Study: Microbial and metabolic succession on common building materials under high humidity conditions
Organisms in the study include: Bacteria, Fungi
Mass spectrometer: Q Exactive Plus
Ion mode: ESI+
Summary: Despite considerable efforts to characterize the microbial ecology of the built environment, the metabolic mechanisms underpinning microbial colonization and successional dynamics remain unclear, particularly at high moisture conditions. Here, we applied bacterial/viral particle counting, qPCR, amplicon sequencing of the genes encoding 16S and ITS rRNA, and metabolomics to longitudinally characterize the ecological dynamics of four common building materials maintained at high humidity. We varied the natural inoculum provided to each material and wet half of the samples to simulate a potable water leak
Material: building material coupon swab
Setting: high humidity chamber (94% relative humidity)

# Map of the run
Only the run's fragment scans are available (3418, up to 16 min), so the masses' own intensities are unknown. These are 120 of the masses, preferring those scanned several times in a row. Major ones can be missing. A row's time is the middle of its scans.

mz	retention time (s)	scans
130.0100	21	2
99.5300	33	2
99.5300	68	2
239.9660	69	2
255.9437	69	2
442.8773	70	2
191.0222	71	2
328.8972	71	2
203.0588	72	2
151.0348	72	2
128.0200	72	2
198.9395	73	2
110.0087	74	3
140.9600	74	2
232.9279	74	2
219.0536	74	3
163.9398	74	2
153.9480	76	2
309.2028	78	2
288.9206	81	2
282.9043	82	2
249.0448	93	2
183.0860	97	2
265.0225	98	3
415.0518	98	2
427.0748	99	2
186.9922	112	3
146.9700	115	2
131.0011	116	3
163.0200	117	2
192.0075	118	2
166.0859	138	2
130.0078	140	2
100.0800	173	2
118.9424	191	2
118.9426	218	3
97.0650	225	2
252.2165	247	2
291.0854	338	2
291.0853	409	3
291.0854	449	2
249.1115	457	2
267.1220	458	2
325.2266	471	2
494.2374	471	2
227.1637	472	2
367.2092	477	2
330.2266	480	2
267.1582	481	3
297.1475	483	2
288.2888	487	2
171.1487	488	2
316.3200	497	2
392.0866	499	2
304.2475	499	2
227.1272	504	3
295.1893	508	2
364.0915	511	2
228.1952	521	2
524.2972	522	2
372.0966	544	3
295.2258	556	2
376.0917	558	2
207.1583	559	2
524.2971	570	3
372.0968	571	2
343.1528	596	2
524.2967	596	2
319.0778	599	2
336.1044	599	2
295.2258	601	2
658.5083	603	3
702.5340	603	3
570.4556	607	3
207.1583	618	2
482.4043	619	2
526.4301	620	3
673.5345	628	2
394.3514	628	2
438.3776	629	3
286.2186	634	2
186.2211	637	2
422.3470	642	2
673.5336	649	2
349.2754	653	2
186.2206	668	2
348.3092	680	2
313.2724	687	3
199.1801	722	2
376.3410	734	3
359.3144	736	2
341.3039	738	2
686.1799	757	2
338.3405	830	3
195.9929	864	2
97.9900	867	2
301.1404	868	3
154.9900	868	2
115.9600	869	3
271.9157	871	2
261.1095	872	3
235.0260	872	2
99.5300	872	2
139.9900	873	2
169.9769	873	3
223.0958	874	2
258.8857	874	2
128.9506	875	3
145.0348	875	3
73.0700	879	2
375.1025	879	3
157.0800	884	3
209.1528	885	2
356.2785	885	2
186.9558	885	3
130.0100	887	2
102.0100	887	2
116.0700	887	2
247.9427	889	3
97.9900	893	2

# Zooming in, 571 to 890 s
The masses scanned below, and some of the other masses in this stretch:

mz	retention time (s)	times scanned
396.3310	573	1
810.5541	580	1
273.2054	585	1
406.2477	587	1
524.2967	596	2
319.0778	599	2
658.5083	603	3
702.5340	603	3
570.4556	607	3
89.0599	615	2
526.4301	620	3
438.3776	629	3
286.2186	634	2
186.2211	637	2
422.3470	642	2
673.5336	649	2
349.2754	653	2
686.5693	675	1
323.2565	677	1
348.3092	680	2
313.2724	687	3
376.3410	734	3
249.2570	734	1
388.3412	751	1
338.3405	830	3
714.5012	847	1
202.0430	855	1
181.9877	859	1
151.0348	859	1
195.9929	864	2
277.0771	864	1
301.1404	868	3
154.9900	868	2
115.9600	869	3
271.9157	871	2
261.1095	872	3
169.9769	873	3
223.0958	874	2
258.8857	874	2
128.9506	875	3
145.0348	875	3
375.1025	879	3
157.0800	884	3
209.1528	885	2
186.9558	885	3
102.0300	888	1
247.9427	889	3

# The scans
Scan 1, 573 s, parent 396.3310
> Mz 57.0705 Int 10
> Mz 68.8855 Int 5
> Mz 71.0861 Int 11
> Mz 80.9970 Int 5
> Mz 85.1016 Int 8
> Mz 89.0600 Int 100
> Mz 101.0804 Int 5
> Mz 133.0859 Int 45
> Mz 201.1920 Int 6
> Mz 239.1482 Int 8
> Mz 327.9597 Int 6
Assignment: Likely formula C20H42O6 ([M+NH4]+, ion C20H46NO6+). (p = 0.94). Likely class: Organooxygen compounds.
Structure candidates for C20H42O6 [M+NH4]+, most likely first: 2-[2-[2-[2-(2-decoxyethoxy)ethoxy]ethoxy]ethoxy]ethanol, CCCCCCCCCCOCCOCCOCCOCCOCCO 52% | CCCCC(C)CCCCOCCOCCOCCOCCOCCO 6% | CCCCCCC(C)CCOCCOCCOCCOCCOCCO 5% | CC(C)CCCCCCCOCCOCCOCCOCCOCCO 4% | CCCCCC(C)CCCOCCOCCOCCOCCOCCO 4% | other 29%
Annotated peaks: 57.0705 = C4H9+ | 71.0861 = C5H11+ | 80.9970 = C4HO2+ | 85.1016 = C6H13+ | 89.0600 = C4H9O2+ | 133.0859 = C6H13O3+ | 239.1482 = C10H23O6+

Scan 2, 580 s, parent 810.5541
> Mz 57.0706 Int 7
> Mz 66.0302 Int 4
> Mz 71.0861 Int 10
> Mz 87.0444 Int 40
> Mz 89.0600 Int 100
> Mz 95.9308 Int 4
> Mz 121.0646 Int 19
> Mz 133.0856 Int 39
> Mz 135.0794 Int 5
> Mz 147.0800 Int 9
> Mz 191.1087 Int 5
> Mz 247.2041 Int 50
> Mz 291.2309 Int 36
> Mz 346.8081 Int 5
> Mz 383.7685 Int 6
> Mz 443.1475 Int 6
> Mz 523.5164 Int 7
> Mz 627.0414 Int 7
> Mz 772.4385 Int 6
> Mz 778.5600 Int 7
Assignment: Likely formula C41H76O14 ([M+NH4]+, ion C41H80NO14+). (p = 0.91).
Structure candidates for C41H76O14 [M+NH4]+, most likely first: CCCCCCCCCc1ccc(OCCOCCOCCOCCOCCOCCOCCOCCOCCOCCOCCOCCOCCO)cc1 46% | CCCCCCC(C)(C)c1ccc(OCCOCCOCCOCCOCCOCCOCCOCCOCCOCCOCCOCCOCCO)cc1 7% | CCC(C)CCC(CC)c1ccc(OCCOCCOCCOCCOCCOCCOCCOCCOCCOCCOCCOCCOCCO)cc1 5% | CCCCCC(C)(CC)c1ccc(OCCOCCOCCOCCOCCOCCOCCOCCOCCOCCOCCOCCOCCO)cc1 4% | other 38%
Annotated peaks: 57.0706 = C4H9+ | 71.0861 = C5H11+ | 87.0444 = C4H7O2+ | 89.0600 = C4H9O2+ | 121.0646 = C8H9O+ | 133.0856 = C6H13O3+ | 147.0800 = C10H11O+ | 247.2041 = C17H27O+ | 291.2309 = C19H31O2+

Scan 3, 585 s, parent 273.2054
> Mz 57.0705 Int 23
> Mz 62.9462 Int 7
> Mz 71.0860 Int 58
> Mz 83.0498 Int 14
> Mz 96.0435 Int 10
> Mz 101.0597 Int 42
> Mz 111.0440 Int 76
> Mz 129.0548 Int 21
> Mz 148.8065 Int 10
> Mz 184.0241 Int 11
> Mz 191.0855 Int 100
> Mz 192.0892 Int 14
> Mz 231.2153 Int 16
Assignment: Likely formula C15H28O4 ([M+H]+, ion C15H29O4+). (p = 0.96).
Annotated peaks: 57.0705 = C4H9+ | 71.0860 = C5H11+ | 83.0498 = C5H7O+ | 101.0597 = C5H9O2+ | 111.0440 = C6H7O2+ | 129.0548 = C6H9O3+

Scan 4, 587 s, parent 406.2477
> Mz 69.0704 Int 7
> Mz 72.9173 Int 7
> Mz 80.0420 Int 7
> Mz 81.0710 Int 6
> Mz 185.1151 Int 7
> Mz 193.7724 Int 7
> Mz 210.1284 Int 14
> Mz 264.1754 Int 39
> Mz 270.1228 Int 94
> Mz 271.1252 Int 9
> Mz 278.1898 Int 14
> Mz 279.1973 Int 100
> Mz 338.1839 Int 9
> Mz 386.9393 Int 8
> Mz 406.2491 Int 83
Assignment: Likely formula C25H31N3O2 ([M+H]+, ion C25H32N3O2+). (p = 0.96).
Annotated peaks: 69.0704 = C5H9+ | 210.1284 = C15H16N+ | 264.1754 = C19H22N+ | 270.1228 = C15H16N3O2+ | 278.1898 = C20H24N+ | 279.1973 = C20H25N+• | 406.2491 = precursor

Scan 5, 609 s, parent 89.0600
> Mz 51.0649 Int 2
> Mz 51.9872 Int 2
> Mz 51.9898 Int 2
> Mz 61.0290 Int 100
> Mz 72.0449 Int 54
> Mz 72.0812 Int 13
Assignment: Composition C4H9O2+; not identified further. Possibly formed in the source. (p = 0.98).
Annotated peaks: 61.0290 = C2H5O2+ (C2H4 lost)

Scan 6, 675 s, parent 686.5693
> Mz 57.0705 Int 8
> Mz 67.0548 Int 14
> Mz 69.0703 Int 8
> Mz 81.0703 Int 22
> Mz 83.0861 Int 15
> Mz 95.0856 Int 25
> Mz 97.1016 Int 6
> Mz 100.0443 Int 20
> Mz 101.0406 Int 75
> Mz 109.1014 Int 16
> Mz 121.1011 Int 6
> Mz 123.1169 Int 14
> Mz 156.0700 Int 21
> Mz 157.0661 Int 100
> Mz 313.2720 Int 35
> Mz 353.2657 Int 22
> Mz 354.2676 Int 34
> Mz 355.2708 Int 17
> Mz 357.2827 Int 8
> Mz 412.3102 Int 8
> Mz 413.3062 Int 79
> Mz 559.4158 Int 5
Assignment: Small ions: 123.1169 C9H15+, 121.1011 C9H13+, 109.1014 C8H13+, 97.1016 C7H13+, 95.0856 C7H11+, 83.0861 C6H11+, 81.0703 C6H9+, 69.0703 C5H9+, 67.0548 C5H7+, 57.0705 C4H9+.

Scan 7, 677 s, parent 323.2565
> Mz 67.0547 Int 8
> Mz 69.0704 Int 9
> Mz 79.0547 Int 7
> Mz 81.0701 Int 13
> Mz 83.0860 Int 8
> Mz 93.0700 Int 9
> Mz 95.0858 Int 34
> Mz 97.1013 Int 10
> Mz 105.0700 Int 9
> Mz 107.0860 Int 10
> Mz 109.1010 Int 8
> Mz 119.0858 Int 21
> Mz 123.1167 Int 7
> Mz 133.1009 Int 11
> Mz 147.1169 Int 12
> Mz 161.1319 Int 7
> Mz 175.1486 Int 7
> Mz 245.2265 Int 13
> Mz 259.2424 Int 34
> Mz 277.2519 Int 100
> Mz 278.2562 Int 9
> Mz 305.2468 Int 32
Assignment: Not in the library, but it fragments like 3,4-Dimethyl-5-pentyl-2-furanpropanoic acid (CCCCCc1oc(CCC(=O)O)c(C)c1C) offset by +84.0939 = +C6H12. (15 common, 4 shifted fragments) Ion C20H35O3+, neutral C20H34O3. The formula is firmer than the structure.
Annotated peaks: 67.0547 = C5H7+ | 69.0704 = C5H9+ | 79.0547 = C6H7+ | 81.0701 = C6H9+ | 93.0700 = C7H9+ | 95.0858 = C7H11+ | 105.0700 = C8H9+ | 107.0860 = C8H11+ | 109.1010 = C8H13+ | 119.0858 = C9H11+ | 123.1167 = C9H15+ | 133.1009 = C10H13+ | 147.1169 = C11H15+ | 175.1486 = C13H19+ | 259.2424 = C19H31+ (CH2O2 + H2O lost) | 277.2519 = C19H33O+ (CH2O2 lost) | 305.2468 = C20H33O2+ (H2O lost)

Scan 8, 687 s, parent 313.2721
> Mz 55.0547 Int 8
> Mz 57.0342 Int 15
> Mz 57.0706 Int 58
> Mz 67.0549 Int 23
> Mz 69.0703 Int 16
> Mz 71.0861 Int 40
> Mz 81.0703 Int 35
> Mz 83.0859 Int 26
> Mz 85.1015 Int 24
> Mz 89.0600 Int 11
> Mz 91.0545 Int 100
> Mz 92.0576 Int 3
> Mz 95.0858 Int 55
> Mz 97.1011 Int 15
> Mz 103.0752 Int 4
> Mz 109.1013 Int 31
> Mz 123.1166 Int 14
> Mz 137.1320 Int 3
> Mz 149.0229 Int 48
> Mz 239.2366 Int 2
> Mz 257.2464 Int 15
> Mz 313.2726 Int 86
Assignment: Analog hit: MG 14:0 | [M+H-H2O]+ | delta +28.0313 | +C2H4. 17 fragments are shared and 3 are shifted. Ion formula C19H37O3+. The scaffold is a hypothesis.
Annotated peaks: 55.0547 = C4H7+ | 57.0342 = C3H5O+ | 57.0706 = C4H9+ | 67.0549 = C5H7+ | 69.0703 = C5H9+ | 71.0861 = C5H11+ | 81.0703 = C6H9+ | 83.0859 = C6H11+ | 85.1015 = C6H13+ | 95.0858 = C7H11+ | 97.1011 = C7H13+ | 103.0752 = C5H11O2+ | 109.1013 = C8H13+ | 123.1166 = C9H15+ | 137.1320 = C10H17+ | 239.2366 = C16H31O+ (C3H6O2 lost) | 257.2464 = C16H33O2+ (C3H4O lost) | 313.2726 = precursor

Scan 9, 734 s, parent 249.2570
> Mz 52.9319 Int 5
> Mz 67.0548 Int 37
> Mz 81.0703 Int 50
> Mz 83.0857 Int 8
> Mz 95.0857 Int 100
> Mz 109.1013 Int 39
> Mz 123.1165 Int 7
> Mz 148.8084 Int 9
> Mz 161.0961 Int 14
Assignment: Composition C18H33+; not identified further. (p = 1.00).
Annotated peaks: 67.0548 = C5H7+ | 81.0703 = C6H9+ | 83.0857 = C6H11+ | 95.0857 = C7H11+ | 109.1013 = C8H13+ | 123.1165 = C9H15+

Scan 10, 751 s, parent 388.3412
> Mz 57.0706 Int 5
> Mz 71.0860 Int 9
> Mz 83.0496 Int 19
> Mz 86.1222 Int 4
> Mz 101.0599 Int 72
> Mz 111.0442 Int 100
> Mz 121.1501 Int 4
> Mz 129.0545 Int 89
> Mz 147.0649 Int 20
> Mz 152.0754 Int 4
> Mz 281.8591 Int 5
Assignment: Composition C22H46NO4+; not identified further. (p = 1.00). Likely class: Fatty Acyls.
Annotated peaks: 57.0706 = C4H9+ | 71.0860 = C5H11+ | 83.0496 = C5H7O+ | 101.0599 = C5H9O2+ | 111.0442 = C6H7O2+ | 129.0545 = C6H9O3+ | 147.0649 = C6H11O4+

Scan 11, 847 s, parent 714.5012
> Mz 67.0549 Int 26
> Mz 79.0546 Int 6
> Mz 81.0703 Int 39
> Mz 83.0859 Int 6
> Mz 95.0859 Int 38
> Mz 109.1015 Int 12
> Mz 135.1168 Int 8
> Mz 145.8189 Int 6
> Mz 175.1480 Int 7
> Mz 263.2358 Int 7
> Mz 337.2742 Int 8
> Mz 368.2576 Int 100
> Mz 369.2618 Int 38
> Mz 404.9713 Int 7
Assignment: Tentatively the lipid PE 34:3 (C39H72NO8P, [M+H]+). (p = 0.63).
Annotated peaks: 67.0549 = C5H7+ | 79.0546 = C6H7+ | 81.0703 = C6H9+ | 83.0859 = C6H11+ | 95.0859 = C7H11+ | 109.1015 = C8H13+ | 135.1168 = C10H15+ | 175.1480 = C13H19+ | 263.2358 = C18H31O+ | 337.2742 = C21H37O3+

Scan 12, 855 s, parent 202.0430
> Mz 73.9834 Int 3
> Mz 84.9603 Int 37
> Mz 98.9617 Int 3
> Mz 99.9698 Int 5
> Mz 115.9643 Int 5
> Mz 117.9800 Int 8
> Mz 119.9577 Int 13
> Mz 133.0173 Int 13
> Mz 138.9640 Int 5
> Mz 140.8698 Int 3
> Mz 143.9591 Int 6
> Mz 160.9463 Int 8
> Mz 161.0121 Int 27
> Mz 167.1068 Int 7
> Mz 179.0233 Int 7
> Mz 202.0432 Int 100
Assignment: Reads as inorganic or metal-containing ion. (p = 0.80)

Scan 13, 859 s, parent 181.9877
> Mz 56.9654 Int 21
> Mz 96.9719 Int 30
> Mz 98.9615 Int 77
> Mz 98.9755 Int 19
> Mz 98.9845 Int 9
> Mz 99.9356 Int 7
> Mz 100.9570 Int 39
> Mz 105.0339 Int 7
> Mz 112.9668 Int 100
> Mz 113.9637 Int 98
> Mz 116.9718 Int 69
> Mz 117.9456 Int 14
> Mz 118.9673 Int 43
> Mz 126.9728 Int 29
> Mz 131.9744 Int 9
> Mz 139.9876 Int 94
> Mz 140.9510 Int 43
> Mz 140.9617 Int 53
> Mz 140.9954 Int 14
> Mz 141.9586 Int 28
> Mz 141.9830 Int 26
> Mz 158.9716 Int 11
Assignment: Reads as inorganic or metal-containing ion. (p = 0.80)

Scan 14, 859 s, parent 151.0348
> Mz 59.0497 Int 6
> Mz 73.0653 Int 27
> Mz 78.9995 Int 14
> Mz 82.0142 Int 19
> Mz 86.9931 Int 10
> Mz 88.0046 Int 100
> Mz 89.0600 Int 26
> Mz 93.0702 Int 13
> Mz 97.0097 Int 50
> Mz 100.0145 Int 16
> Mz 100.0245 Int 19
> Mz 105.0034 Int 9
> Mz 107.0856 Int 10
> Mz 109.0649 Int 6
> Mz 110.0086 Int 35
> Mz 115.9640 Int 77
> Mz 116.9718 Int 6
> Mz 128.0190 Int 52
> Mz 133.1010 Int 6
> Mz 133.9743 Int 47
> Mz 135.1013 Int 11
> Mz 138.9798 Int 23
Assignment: No annotation.

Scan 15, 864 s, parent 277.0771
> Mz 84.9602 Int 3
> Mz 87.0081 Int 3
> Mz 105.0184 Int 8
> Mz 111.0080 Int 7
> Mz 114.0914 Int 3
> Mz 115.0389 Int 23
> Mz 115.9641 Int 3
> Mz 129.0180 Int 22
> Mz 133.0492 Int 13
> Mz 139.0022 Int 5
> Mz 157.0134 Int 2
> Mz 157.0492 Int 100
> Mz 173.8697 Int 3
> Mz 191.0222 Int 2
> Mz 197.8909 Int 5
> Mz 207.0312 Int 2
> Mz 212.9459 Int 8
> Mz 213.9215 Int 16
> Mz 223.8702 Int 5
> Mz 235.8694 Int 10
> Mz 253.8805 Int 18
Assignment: Formula candidates: C8H13N4O7+ 0.18.

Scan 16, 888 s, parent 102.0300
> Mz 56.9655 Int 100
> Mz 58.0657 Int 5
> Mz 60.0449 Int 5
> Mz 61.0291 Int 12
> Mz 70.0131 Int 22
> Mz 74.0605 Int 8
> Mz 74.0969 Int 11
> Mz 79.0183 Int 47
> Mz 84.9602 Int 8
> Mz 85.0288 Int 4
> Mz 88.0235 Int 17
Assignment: Small ions: 61.0291 C2H5O2+.

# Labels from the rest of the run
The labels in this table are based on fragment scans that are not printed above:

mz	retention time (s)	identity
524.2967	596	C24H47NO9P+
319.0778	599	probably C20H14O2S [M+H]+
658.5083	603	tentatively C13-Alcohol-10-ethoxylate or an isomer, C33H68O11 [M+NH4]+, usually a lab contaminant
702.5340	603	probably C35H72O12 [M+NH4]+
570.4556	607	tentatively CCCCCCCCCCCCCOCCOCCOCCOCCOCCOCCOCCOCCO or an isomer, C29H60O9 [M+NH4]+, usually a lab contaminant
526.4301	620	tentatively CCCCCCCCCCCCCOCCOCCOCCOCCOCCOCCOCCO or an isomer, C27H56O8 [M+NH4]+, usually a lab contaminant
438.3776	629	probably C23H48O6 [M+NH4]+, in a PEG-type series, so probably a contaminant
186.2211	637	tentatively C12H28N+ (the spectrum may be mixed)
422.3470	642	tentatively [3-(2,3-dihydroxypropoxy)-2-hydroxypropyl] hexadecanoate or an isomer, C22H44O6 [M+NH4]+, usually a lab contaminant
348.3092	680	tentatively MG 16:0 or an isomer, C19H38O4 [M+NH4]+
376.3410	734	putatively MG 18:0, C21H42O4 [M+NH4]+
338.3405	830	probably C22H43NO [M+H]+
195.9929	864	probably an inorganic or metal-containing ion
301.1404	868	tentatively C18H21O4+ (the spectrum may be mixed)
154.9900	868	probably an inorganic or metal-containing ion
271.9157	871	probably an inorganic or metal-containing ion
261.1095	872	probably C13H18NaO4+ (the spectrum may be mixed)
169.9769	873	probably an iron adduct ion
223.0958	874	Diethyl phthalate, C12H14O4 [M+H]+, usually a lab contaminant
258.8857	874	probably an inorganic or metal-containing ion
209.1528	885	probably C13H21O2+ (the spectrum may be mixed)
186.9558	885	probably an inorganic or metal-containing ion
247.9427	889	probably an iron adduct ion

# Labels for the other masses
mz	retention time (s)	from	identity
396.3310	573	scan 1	probably C20H42O6 [M+NH4]+
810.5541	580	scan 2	probably C41H76O14 [M+NH4]+, in a PEG-type series, so probably a contaminant
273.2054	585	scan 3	probably C15H28O4 [M+H]+
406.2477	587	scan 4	probably C25H31N3O2 [M+H]+
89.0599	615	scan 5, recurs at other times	C4H9O2+ (perhaps background, or a peak's tail)
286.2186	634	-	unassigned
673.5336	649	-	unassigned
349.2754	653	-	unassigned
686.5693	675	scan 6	unassigned
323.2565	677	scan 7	C20H35O3+
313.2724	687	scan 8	C19H37O3+
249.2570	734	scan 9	C18H33+
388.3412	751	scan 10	C22H46NO4+
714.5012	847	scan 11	tentatively PE 34:3, C39H72NO8P [M+H]+
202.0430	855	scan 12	probably an inorganic or metal-containing ion
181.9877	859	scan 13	probably an inorganic or metal-containing ion
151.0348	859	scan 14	unassigned
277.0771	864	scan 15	unassigned
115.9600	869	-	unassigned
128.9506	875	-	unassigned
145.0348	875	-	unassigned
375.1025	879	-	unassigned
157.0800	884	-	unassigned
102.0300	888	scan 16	unassigned